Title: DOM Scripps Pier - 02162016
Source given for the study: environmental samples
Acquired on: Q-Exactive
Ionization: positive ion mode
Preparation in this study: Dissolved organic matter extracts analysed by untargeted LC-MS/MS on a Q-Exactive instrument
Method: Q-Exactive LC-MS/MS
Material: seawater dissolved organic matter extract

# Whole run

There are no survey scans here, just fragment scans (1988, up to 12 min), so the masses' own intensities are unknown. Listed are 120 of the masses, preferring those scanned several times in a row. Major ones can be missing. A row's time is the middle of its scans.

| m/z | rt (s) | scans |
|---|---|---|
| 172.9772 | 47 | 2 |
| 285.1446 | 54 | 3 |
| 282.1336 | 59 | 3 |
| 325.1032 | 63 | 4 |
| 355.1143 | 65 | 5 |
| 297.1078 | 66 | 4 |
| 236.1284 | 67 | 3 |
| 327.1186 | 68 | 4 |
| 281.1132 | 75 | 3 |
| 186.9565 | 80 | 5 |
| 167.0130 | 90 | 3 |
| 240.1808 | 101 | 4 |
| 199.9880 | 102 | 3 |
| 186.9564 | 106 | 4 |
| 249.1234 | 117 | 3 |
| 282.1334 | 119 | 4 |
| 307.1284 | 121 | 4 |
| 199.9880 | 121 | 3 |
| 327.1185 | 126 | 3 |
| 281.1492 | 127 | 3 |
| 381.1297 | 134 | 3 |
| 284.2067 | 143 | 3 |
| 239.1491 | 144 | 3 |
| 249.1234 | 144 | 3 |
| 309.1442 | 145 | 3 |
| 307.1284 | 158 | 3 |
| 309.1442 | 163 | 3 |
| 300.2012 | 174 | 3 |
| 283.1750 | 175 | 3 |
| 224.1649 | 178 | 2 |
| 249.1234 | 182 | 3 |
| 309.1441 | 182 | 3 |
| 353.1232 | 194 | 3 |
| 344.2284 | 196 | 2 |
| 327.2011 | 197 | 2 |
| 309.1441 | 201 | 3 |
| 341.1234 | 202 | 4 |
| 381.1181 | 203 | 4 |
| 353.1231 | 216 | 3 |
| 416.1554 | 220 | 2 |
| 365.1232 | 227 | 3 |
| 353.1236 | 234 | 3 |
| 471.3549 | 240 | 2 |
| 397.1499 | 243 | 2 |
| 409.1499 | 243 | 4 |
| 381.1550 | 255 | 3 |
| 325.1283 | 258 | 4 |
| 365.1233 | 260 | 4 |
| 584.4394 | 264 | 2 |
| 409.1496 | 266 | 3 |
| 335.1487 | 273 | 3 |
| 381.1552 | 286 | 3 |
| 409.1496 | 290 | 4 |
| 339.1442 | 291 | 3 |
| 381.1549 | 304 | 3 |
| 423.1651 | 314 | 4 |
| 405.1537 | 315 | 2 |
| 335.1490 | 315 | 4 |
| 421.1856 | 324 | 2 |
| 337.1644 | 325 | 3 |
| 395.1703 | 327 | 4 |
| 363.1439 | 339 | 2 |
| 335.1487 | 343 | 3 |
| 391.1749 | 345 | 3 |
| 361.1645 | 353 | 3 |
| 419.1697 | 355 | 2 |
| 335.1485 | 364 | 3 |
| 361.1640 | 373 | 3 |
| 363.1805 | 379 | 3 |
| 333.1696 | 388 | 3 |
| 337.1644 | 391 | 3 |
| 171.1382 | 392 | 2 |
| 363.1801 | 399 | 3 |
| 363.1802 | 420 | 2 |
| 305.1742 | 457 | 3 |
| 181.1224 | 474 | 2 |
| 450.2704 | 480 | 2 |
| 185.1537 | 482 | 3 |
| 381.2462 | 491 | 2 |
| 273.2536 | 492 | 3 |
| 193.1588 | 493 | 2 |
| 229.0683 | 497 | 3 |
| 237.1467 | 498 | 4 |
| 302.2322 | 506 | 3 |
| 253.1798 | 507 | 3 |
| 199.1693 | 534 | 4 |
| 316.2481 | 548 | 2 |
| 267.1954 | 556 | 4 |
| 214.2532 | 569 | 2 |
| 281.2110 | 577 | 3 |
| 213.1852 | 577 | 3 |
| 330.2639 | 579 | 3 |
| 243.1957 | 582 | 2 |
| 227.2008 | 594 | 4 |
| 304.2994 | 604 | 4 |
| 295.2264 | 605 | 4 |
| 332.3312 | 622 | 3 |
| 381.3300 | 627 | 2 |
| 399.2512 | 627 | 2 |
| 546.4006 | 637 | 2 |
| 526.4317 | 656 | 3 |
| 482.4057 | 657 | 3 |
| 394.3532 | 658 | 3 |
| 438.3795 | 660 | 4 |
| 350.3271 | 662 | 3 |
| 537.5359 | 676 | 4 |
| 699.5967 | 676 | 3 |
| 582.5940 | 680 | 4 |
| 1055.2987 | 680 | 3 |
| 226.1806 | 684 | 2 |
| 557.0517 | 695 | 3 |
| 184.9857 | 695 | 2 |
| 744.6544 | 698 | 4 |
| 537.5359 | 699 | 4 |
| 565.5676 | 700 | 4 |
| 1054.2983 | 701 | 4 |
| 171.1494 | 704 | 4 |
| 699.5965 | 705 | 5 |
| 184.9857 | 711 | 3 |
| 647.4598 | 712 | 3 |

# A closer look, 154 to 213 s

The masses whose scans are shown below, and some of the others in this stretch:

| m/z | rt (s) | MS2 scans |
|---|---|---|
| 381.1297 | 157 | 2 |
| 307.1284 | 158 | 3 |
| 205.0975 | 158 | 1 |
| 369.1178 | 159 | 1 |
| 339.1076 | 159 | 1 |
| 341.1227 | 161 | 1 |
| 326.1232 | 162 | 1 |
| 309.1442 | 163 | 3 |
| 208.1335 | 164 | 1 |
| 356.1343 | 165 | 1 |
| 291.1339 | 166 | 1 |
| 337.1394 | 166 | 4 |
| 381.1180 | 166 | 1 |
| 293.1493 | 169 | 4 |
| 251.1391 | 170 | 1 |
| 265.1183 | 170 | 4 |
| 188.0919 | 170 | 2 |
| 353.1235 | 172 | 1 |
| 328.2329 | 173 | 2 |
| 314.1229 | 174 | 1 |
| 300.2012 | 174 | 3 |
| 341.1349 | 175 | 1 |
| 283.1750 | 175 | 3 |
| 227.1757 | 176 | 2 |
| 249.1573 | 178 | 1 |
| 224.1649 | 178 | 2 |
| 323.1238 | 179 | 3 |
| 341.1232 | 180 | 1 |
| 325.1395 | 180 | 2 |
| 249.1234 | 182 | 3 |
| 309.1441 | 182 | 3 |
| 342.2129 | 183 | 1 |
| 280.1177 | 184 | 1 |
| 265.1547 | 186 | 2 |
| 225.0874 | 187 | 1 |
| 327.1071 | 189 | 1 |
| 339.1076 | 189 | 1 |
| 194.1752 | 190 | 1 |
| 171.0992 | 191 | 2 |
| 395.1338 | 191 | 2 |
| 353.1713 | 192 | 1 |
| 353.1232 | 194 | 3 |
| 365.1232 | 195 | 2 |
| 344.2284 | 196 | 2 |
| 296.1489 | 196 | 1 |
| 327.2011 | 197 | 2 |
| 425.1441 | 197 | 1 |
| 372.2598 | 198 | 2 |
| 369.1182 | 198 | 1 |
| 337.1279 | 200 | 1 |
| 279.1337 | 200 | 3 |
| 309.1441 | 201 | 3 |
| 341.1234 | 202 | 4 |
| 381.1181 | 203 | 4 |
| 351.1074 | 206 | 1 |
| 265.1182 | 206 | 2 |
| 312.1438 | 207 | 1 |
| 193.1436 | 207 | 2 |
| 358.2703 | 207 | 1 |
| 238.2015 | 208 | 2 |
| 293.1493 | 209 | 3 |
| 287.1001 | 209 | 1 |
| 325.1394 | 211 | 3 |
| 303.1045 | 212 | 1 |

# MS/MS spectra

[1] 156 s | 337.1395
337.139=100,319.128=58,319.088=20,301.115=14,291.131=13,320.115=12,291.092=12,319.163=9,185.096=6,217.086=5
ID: Ion formula probably C16H21N2O6+.

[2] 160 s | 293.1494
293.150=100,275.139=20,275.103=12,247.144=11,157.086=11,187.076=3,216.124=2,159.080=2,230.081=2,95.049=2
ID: C15H21N2O4+; most likely C15H20N2O4 as [M+H]+. No structure assigned. (p = 0.76).
Peak assignments: 95.049: C6H7O+ | 157.086: C8H13O3+ | 159.080: C11H11O+ | 187.076: C12H11O2+ | 216.124: C10H18NO4+ (C5H3N lost) | 230.081: C13H12NO3+ | 247.144: C14H19N2O2+ (CH2O2 lost) | 275.139: C15H19N2O3+ (H2O lost) | 293.150: precursor

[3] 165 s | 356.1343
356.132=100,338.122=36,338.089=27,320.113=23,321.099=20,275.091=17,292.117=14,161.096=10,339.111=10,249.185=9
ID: Mass differences fit 2 H2O to 320.113.

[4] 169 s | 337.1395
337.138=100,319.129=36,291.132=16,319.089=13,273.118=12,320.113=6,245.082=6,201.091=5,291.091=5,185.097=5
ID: Ion formula C16H21N2O6+; adduct and structure open. This scan alone may not settle the call. (p = 0.97).
Peak assignments: 185.097: C13H13O+ | 201.091: C13H13O2+ | 245.082: C14H13O4+ (C2H8N2O2 lost) | 319.129: C16H19N2O5+ (H2O lost) | 320.113: C16H18NO6+ (NH3 lost) | 337.138: precursor

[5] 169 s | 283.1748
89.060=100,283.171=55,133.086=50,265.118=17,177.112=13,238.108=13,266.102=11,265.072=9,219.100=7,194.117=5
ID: Low-mass fragments fit 133.086 C6H13O3+, 89.060 C4H9O2+. Often a marker: 133.086 (polyethylene glycol unit), 89.060 (polyethylene glycol unit); isomers are possible. Tentative formulas, best first: C12H27O7+, score 0.35.

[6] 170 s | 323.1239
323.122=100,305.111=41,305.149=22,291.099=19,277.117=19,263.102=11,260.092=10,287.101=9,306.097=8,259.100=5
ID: Mass differences fit NH3 to 306.097, CH4O to 291.099, C2H4O2 to 263.102.

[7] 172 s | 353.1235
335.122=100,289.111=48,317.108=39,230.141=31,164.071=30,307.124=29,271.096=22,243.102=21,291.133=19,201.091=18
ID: No annotation.

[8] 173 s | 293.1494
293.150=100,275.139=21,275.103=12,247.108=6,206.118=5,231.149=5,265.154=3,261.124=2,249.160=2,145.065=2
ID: Ion formula probably C15H21N2O4+. (p = 0.57).
Peak assignments: 145.065: C10H9O+ | 206.118: C12H16NO2+ (C3H5NO2 lost) | 231.149: C14H19N2O+ (CH2O3 lost) | 247.108: C13H15N2O3+ (C2H6O lost) | 249.160: C14H21N2O2+ (CO2 lost) | 261.124: C14H17N2O3+ (CH4O lost) | 265.154: C14H21N2O3+ (CO lost) | 275.139: C15H19N2O3+ (H2O lost) | 293.150: precursor

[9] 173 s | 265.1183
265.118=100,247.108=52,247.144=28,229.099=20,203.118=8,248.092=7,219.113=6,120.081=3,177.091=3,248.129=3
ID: C13H17N2O4+; most likely C13H16N2O4 as [M+H]+. No structure assigned. (p = 0.70).
Peak assignments: 120.081: C8H10N+ | 177.091: C11H13O2+ (C2H4N2O2 lost) | 203.118: C12H15N2O+ (CH2O3 lost) | 219.113: C12H15N2O2+ (CH2O2 lost) | 229.099: C13H13N2O2+ (2 H2O lost) | 247.108: C13H15N2O3+ (H2O lost) | 248.092: C13H14NO4+ (NH3 lost) | 265.118: precursor

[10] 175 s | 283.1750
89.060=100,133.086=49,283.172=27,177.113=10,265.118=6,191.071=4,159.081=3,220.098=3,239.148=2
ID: [M+H]+ of C12H26O7, probably Hexaethylene glycol, OCCOCCOCCOCCOCCOCCO. (p = 0.82). Likely class: Organooxygen compounds.
Peak assignments: 89.060: C4H9O2+ (piece *CCOCCO) | 133.086: C6H13O3+ (piece *CCOCCOCCO) | 177.113: C8H17O4+ (piece *CCOCCOCCOCCO)
Chance of each structure for C12H26O7 [M+H]+: 82% Hexaethylene glycol, OCCOCCOCCOCCOCCOCCO | 18% not listed

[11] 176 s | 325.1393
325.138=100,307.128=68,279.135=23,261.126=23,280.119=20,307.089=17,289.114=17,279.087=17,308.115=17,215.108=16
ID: Mass differences fit H2O to 307.128, CH3NO to 280.119, CH2O2 to 279.135.

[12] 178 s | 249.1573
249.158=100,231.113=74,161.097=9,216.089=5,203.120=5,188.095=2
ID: Ion formula C12H22N2NaO2+; adduct and structure open. This ion alone may not settle the call.

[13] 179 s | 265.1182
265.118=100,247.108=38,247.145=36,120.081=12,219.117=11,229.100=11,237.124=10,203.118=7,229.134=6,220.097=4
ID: Ion formula C13H17N2O4+; adduct and structure open. (p = 0.99).
Peak assignments: 120.081: C8H10N+ | 203.118: C12H15N2O+ (CH2O3 lost) | 220.097: C12H14NO3+ (CH3NO lost) | 237.124: C12H17N2O3+ (CO lost) | 247.108: C13H15N2O3+ (H2O lost) | 265.118: precursor

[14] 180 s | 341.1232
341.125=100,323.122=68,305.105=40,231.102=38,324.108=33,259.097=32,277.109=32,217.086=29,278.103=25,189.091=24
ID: C16H21O8+; most likely C16H20O8 as [M+H]+. No structure assigned. (p = 0.82).
Peak assignments: 189.091: C12H13O2+ | 217.086: C13H13O3+ | 231.102: C14H15O3+ | 259.097: C15H15O4+ | 277.109: C15H17O5+ (CH2O2 + H2O lost) | 341.125: precursor

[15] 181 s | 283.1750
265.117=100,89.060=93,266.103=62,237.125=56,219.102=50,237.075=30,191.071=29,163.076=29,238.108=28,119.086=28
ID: Low-mass fragments fit 89.060 C4H9O2+. Often a marker: 89.060 (polyethylene glycol unit); isomers are possible.

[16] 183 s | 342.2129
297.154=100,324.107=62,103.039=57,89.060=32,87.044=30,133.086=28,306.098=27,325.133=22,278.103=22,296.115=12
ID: C14H32NO8+; most likely C14H28O8 as [M+NH4]+. No structure assigned. (p = 0.91).
Peak assignments: 87.044: C4H7O2+ | 89.060: C4H9O2+ | 103.039: C4H7O3+ | 133.086: C6H13O3+ | 297.154: C12H25O8+ (C2H7N lost)

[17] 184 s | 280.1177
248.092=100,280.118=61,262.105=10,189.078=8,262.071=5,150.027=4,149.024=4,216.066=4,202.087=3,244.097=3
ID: Ion formula C14H18NO5+; adduct and structure open. (p = 1.00).
Peak assignments: 149.024: C8H5O3+ | 248.092: C13H14NO4+ (CH4O lost) | 280.118: precursor

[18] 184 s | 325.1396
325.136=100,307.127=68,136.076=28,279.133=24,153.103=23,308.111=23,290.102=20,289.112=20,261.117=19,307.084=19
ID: Mass differences fit H2O + NH3 to 290.102, CH2O2 to 279.133. Low-mass fragments fit 153.103 C8H13N2O+, 136.076 C8H10NO+. Often a marker: 136.076 (tyrosine immonium); isomers are possible.

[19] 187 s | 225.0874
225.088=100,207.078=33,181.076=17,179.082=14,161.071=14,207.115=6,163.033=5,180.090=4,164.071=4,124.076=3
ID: C10H13N2O4+; most likely C10H12N2O4 as [M+H]+. No structure assigned. (p = 0.92).
Peak assignments: 124.076: C7H10NO+ | 161.071: C9H9N2O+ (CH2O2 + H2O lost) | 164.071: C9H10NO2+ (CH3NO2 lost) | 179.082: C9H11N2O2+ (CH2O2 lost) | 180.090: C9H12N2O2+• | 207.078: C10H11N2O3+ (H2O lost) | 225.088: precursor

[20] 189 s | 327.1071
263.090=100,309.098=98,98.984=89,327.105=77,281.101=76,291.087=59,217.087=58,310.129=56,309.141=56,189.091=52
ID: C15H19O8+; most likely C15H18O8 as [M+H]+. No structure assigned. (p = 0.76).
Peak assignments: 189.091: C12H13O2+ | 217.087: C13H13O3+ | 291.087: C15H15O6+ (2 H2O lost) | 309.098: C15H17O7+ (H2O lost) | 327.105: precursor

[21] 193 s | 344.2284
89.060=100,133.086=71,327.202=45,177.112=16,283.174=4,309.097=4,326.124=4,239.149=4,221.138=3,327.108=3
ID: heptaethylene glycol, OCCOCCOCCOCCOCCOCCOCCO; C14H30O8, [M+NH4]+. No standard was run. (p = 0.95). Likely class: Organooxygen compounds.
Peak assignments: 89.060: C4H9O2+ (piece *CCOCCO) | 133.086: C6H13O3+ (piece *CCOCCOCCO) | 177.112: C8H17O4+ (piece *CCOCCOCCOCCO) | 327.202: C14H31O8+ (NH3 lost)
Chance of each structure for C14H30O8 [M+NH4]+: 95% heptaethylene glycol, OCCOCCOCCOCCOCCOCCOCCO | 5% not listed

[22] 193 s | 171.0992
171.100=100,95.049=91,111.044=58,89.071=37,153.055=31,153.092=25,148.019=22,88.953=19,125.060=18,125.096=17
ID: Low-mass fragments fit 125.060 C7H9O2+, 111.044 C6H7O2+, 95.049 C6H7O+.

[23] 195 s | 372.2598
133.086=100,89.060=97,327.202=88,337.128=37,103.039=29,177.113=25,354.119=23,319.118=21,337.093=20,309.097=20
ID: C16H38NO8+; most likely C16H34O8 as [M+NH4]+. No structure assigned. (p = 0.81). Likely class: Organooxygen compounds. This scan alone may not settle the call.
Peak assignments: 89.060: C4H9O2+ | 103.039: C4H7O3+ | 133.086: C6H13O3+ | 177.113: C8H17O4+ | 327.202: C14H31O8+ (C2H7N lost)

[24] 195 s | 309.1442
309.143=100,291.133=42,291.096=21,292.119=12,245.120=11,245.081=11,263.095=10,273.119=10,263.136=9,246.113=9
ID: Mass differences fit NH3 to 292.119, H2O to 291.133.

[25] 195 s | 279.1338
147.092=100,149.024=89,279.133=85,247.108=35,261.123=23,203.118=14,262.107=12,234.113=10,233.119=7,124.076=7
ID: Ion formula probably C14H19N2O4+. This scan alone may not settle the call. (p = 0.76).
Peak assignments: 124.076: C7H10NO+ | 147.092: C9H11N2+ | 149.024: C8H5O3+ | 203.118: C12H15N2O+ (C2H4O3 lost) | 234.113: C13H16NO3+ (CH3NO lost) | 247.108: C13H15N2O3+ (CH4O lost) | 261.123: C14H17N2O3+ (H2O lost) | 262.107: C14H16NO4+ (NH3 lost) | 279.133: precursor

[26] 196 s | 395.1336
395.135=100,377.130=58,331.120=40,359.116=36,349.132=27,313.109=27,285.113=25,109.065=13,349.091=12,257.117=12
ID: Ion formula probably C19H23O9+. This ion alone may not settle the call. (p = 0.78).
Peak assignments: 109.065: C7H9O+ | 257.117: C16H17O3+ | 285.113: C17H17O4+ | 313.109: C18H17O5+ | 331.120: C18H19O6+ (CH2O2 + H2O lost) | 349.091: C17H17O8+ (C2H6O lost) | 395.135: precursor

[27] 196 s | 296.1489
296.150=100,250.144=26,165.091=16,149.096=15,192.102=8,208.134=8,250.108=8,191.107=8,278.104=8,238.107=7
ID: C15H22NO5+; most likely C15H21NO5 as [M+H]+. No structure assigned. (p = 0.88).
Peak assignments: 149.096: C10H13O+ | 165.091: C10H13O2+ | 191.107: C12H15O2+ | 192.102: C11H14NO2+ | 208.134: C12H18NO2+ (C3H4O3 lost) | 238.107: C12H16NO4+ (C3H6O lost) | 250.108: C13H16NO4+ (C2H6O lost) | 250.144: C14H20NO3+ (CH2O2 lost) | 296.150: precursor

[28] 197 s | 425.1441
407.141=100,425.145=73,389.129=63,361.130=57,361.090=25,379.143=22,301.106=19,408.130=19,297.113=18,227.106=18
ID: Ion formula probably C20H25O10+.

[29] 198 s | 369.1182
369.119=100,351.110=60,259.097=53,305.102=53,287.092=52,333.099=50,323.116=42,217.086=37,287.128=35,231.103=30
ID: Ion formula probably C17H21O9+. (p = 0.68).
Peak assignments: 217.086: C13H13O3+ | 259.097: C15H15O4+ | 287.092: C16H15O5+ | 305.102: C16H17O6+ (CH2O2 + H2O lost) | 351.110: C17H19O8+ (H2O lost) | 369.119: precursor

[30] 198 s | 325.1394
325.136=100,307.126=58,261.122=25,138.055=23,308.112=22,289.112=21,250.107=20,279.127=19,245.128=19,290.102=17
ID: Mass differences fit NH3 to 308.112, H2O + NH3 to 290.102, C2H5NO2 to 250.107.

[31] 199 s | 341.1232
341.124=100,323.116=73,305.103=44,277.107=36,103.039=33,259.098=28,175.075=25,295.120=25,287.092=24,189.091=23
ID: C16H21O8+; most likely C16H20O8 as [M+H]+. No structure assigned. (p = 0.84).
Peak assignments: 103.039: C4H7O3+ | 175.075: C11H11O2+ | 189.091: C12H13O2+ | 259.098: C15H15O4+ | 277.107: C15H17O5+ (CH2O2 + H2O lost) | 287.092: C16H15O5+ (3 H2O lost) | 305.103: C16H17O6+ (2 H2O lost) | 341.124: precursor

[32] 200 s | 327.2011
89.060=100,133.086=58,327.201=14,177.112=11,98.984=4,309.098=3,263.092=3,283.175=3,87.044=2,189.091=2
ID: Elutes with scan 21, and together they fit one molecule, C14H30O8, as [M+NH4]+ there and [M+H]+ here. Likely heptaethylene glycol, OCCOCCOCCOCCOCCOCCOCCO or a close isomer (C14H30O8, [M+H]+). (p = 0.70).
Peak assignments: 89.060: C4H9O2+ | 133.086: C6H13O3+ | 177.112: C8H17O4+ | 327.201: precursor
Chance of each structure for C14H30O8 [M+H]+: 14% heptaethylene glycol, OCCOCCOCCOCCOCCOCCOCCO | 86% not listed

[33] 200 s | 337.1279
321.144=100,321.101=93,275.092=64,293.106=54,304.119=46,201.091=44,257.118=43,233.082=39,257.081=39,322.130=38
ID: Probably not a sample metabolite as such: calcium adduct ion, CaC12H24N3O4Na+. (p = 0.69)

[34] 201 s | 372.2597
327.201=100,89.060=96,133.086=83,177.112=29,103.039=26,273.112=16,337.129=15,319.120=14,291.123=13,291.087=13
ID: C16H38NO8+; most likely C16H34O8 as [M+NH4]+. No structure assigned. (p = 0.93). Likely class: Organooxygen compounds.
Peak assignments: 89.060: C4H9O2+ | 103.039: C4H7O3+ | 133.086: C6H13O3+ | 177.112: C8H17O4+ | 327.201: C14H31O8+ (C2H7N lost)
Chance of each structure for C16H34O8 [M+NH4]+: 20% CCOCCOCCOCCOCCOCCOCCOCCO | 80% not listed

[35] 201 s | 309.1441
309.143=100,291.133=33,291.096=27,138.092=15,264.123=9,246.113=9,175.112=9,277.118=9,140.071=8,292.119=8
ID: Mass differences fit NH3 to 292.119, CH4O to 277.118, CH3NO to 264.123. Low-mass fragments fit 140.071 C7H10NO2+, 138.092 C8H12NO+.

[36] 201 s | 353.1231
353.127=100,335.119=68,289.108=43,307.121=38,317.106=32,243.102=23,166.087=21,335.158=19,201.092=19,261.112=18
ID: Mass differences fit CH2O2 + H2O to 289.108.

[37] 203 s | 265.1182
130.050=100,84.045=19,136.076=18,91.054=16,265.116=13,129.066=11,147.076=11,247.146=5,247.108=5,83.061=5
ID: C13H16N2O4, seen as [M+H]+. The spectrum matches Phenylacetylglutamine, C(=O)(O)C(CCC(=N)O)N=C(O)Cc1ccccc1 (MSI level 2). Class: Carboxylic acids and derivatives.
Peak assignments: 83.061: C4H7N2+ | 84.045: C4H6NO+ | 91.054: C7H7+ benzyl/tropylium | 129.066: C5H9N2O2+ | 130.050: C5H8NO3+ (piece *C(CCC(=N)O)C(=O)O) | 136.076: C8H10NO+ (piece *N=C(O)Cc1ccccc1) | 147.076: C5H11N2O3+ | 247.108: C13H15N2O3+ (H2O lost) | 265.116: precursor

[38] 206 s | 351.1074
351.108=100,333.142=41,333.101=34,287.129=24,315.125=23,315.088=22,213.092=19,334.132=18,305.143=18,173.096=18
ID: No confident match or formula.

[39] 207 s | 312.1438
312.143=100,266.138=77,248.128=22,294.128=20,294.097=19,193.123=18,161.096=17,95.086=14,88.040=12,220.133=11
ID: C15H22NO6+; most likely C15H21NO6 as [M+H]+. No structure assigned. (p = 0.98).
Peak assignments: 88.040: C3H6NO2+ | 95.086: C7H11+ | 161.096: C11H13O+ | 193.123: C12H17O2+ | 220.133: C13H18NO2+ (C2H4O4 lost) | 248.128: C14H18NO3+ (CH2O2 + H2O lost) | 266.138: C14H20NO4+ (CH2O2 lost) | 312.143: precursor
Chance of each structure for C15H21NO6 [M+H]+: 11% Domoic acid, CC(=CC=CC(C)C(=O)O)C1CNC(C(=O)O)C1CC(=O)O | 89% not listed

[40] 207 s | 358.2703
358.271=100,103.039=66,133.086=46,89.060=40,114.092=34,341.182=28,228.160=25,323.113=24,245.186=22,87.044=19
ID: C18H36N3O4+; most likely C18H35N3O4 as [M+H]+. No structure assigned. (p = 0.96).
Peak assignments: 87.044: C4H7O2+ | 103.039: C4H7O3+ | 114.092: C6H12NO+ | 228.160: C12H22NO3+ | 245.186: C12H25N2O3+ | 358.271: precursor
Chance of each structure for C18H35N3O4 [M+H]+: 49% 6-[6-(6-aminohexanoylamino)hexanoylamino]hexanoic acid, NCCCCCC(=O)NCCCCCC(=O)NCCCCCC(=O)O | 51% not listed

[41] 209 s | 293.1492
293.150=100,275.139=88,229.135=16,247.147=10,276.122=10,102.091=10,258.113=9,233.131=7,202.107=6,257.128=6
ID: Ion formula C15H21N2O4+; adduct and structure open. (p = 1.00).
Peak assignments: 102.091: C5H12NO+ | 202.107: C9H16NO4+ (C6H5N lost) | 257.128: C15H17N2O2+ (2 H2O lost) | 258.113: C15H16NO3+ (H2O + NH3 lost) | 275.139: C15H19N2O3+ (H2O lost) | 293.150: precursor

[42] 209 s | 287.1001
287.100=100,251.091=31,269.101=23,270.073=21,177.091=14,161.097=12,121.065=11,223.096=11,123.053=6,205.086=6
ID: Ion formula C13H16N2NaO4+; adduct and structure open. (p = 0.98). Likely class: Carboxylic acids and derivatives. This ion alone may not settle the call.
Peak assignments: 121.065: C8H9O+ | 123.053: C4H8N2NaO+ | 161.097: C11H13O+ | 177.091: C11H13O2+ | 205.086: C12H13O3+ (CH3N2NaO lost) | 223.096: C12H15O4+ (CHN2Na lost) | 287.100: precursor

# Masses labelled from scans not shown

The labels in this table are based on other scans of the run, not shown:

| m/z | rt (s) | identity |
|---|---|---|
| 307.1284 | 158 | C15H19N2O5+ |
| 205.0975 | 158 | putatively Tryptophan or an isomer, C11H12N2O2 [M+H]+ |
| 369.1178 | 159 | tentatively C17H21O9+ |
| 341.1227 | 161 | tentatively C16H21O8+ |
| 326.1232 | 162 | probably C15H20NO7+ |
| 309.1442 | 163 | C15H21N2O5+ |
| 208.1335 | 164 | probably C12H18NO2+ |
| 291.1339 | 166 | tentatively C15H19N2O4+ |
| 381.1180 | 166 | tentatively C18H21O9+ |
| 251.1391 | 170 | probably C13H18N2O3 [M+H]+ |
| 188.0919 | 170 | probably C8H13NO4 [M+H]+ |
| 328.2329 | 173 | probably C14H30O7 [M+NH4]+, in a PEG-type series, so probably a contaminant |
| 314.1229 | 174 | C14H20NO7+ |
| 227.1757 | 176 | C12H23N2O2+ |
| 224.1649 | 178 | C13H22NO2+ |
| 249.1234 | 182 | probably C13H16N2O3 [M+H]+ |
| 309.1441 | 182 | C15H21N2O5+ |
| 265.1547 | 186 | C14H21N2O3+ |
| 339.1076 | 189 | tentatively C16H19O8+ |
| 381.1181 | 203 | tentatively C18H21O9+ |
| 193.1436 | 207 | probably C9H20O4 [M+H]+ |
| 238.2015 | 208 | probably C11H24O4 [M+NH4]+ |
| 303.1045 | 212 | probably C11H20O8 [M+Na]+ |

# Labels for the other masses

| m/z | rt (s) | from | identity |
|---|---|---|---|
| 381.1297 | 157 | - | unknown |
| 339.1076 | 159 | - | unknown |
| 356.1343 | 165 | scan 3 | unknown |
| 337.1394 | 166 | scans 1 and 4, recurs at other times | tentatively C16H21N2O6+ (perhaps background, or a peak's tail) |
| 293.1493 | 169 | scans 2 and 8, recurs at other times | probably C15H20N2O4 [M+H]+ (perhaps background, or a peak's tail) |
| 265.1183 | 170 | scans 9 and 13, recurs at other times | probably C13H16N2O4 [M+H]+ (perhaps background, or a peak's tail) |
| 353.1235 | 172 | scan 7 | unknown |
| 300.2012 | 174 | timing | probably [M+NH4]+ of the molecule that gives 283.1750 (likely Hexaethylene glycol), usually a lab contaminant |
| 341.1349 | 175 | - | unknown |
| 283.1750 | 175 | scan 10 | likely Hexaethylene glycol, C12H26O7 [M+H]+, usually a lab contaminant |
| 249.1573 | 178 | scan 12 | probably C12H22N2NaO2+ |
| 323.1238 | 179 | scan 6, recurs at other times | unknown (perhaps background, or a peak's tail) |
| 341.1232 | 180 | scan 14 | probably C16H20O8 [M+H]+ |
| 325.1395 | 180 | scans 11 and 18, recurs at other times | unknown (perhaps background, or a peak's tail) |
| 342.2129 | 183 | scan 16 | probably C14H28O8 [M+NH4]+ |
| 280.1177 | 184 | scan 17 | C14H18NO5+ |
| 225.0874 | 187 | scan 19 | probably C10H12N2O4 [M+H]+ |
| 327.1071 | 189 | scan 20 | probably C15H18O8 [M+H]+ |
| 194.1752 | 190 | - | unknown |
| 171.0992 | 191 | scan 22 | unknown |
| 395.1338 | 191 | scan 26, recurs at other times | tentatively C19H23O9+ (perhaps background, or a peak's tail) |
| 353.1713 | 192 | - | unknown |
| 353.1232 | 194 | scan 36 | unknown |
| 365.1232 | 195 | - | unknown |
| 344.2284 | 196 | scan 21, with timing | probably [M+NH4]+ of the molecule that gives 327.2011 (likely heptaethylene glycol or an isomer), usually a lab contaminant |
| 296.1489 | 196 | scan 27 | probably C15H21NO5 [M+H]+ |
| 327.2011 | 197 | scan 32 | likely heptaethylene glycol or an isomer, C14H30O8 [M+H]+, usually a lab contaminant |
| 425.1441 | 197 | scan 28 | tentatively C20H25O10+ |
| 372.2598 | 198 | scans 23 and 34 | probably C16H34O8 [M+NH4]+, in a PEG-type series, so probably a contaminant |
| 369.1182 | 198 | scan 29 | tentatively C17H21O9+ |
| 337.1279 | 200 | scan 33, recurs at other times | probably a calcium adduct ion (perhaps background, or a peak's tail) |
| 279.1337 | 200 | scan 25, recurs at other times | tentatively C14H19N2O4+ (perhaps background, or a peak's tail) |
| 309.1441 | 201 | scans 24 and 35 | unknown |
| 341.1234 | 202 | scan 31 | probably C16H20O8 [M+H]+ |
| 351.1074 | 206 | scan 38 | unknown |
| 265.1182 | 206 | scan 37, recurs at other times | putatively Phenylacetylglutamine, C13H16N2O4 [M+H]+ (perhaps background, or a peak's tail) |
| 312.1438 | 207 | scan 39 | probably C15H21NO6 [M+H]+ |
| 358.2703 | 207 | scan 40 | probably C18H35N3O4 [M+H]+ |
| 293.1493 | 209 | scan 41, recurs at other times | C15H21N2O4+ (perhaps background, or a peak's tail) |
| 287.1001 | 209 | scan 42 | probably C13H16N2NaO4+ |
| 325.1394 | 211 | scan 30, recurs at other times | unknown (perhaps background, or a peak's tail) |

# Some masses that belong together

- At 175 s, 2 masses probably come from one molecule, likely Hexaethylene glycol (C12H26O7), usually a lab contaminant: 283.1750 [M+H]+ and 300.2012 [M+NH4]+.
- At 197 s, 2 masses probably come from one molecule, likely heptaethylene glycol or an isomer (C14H30O8), usually a lab contaminant: 327.2011 [M+H]+ and 344.2284 [M+NH4]+.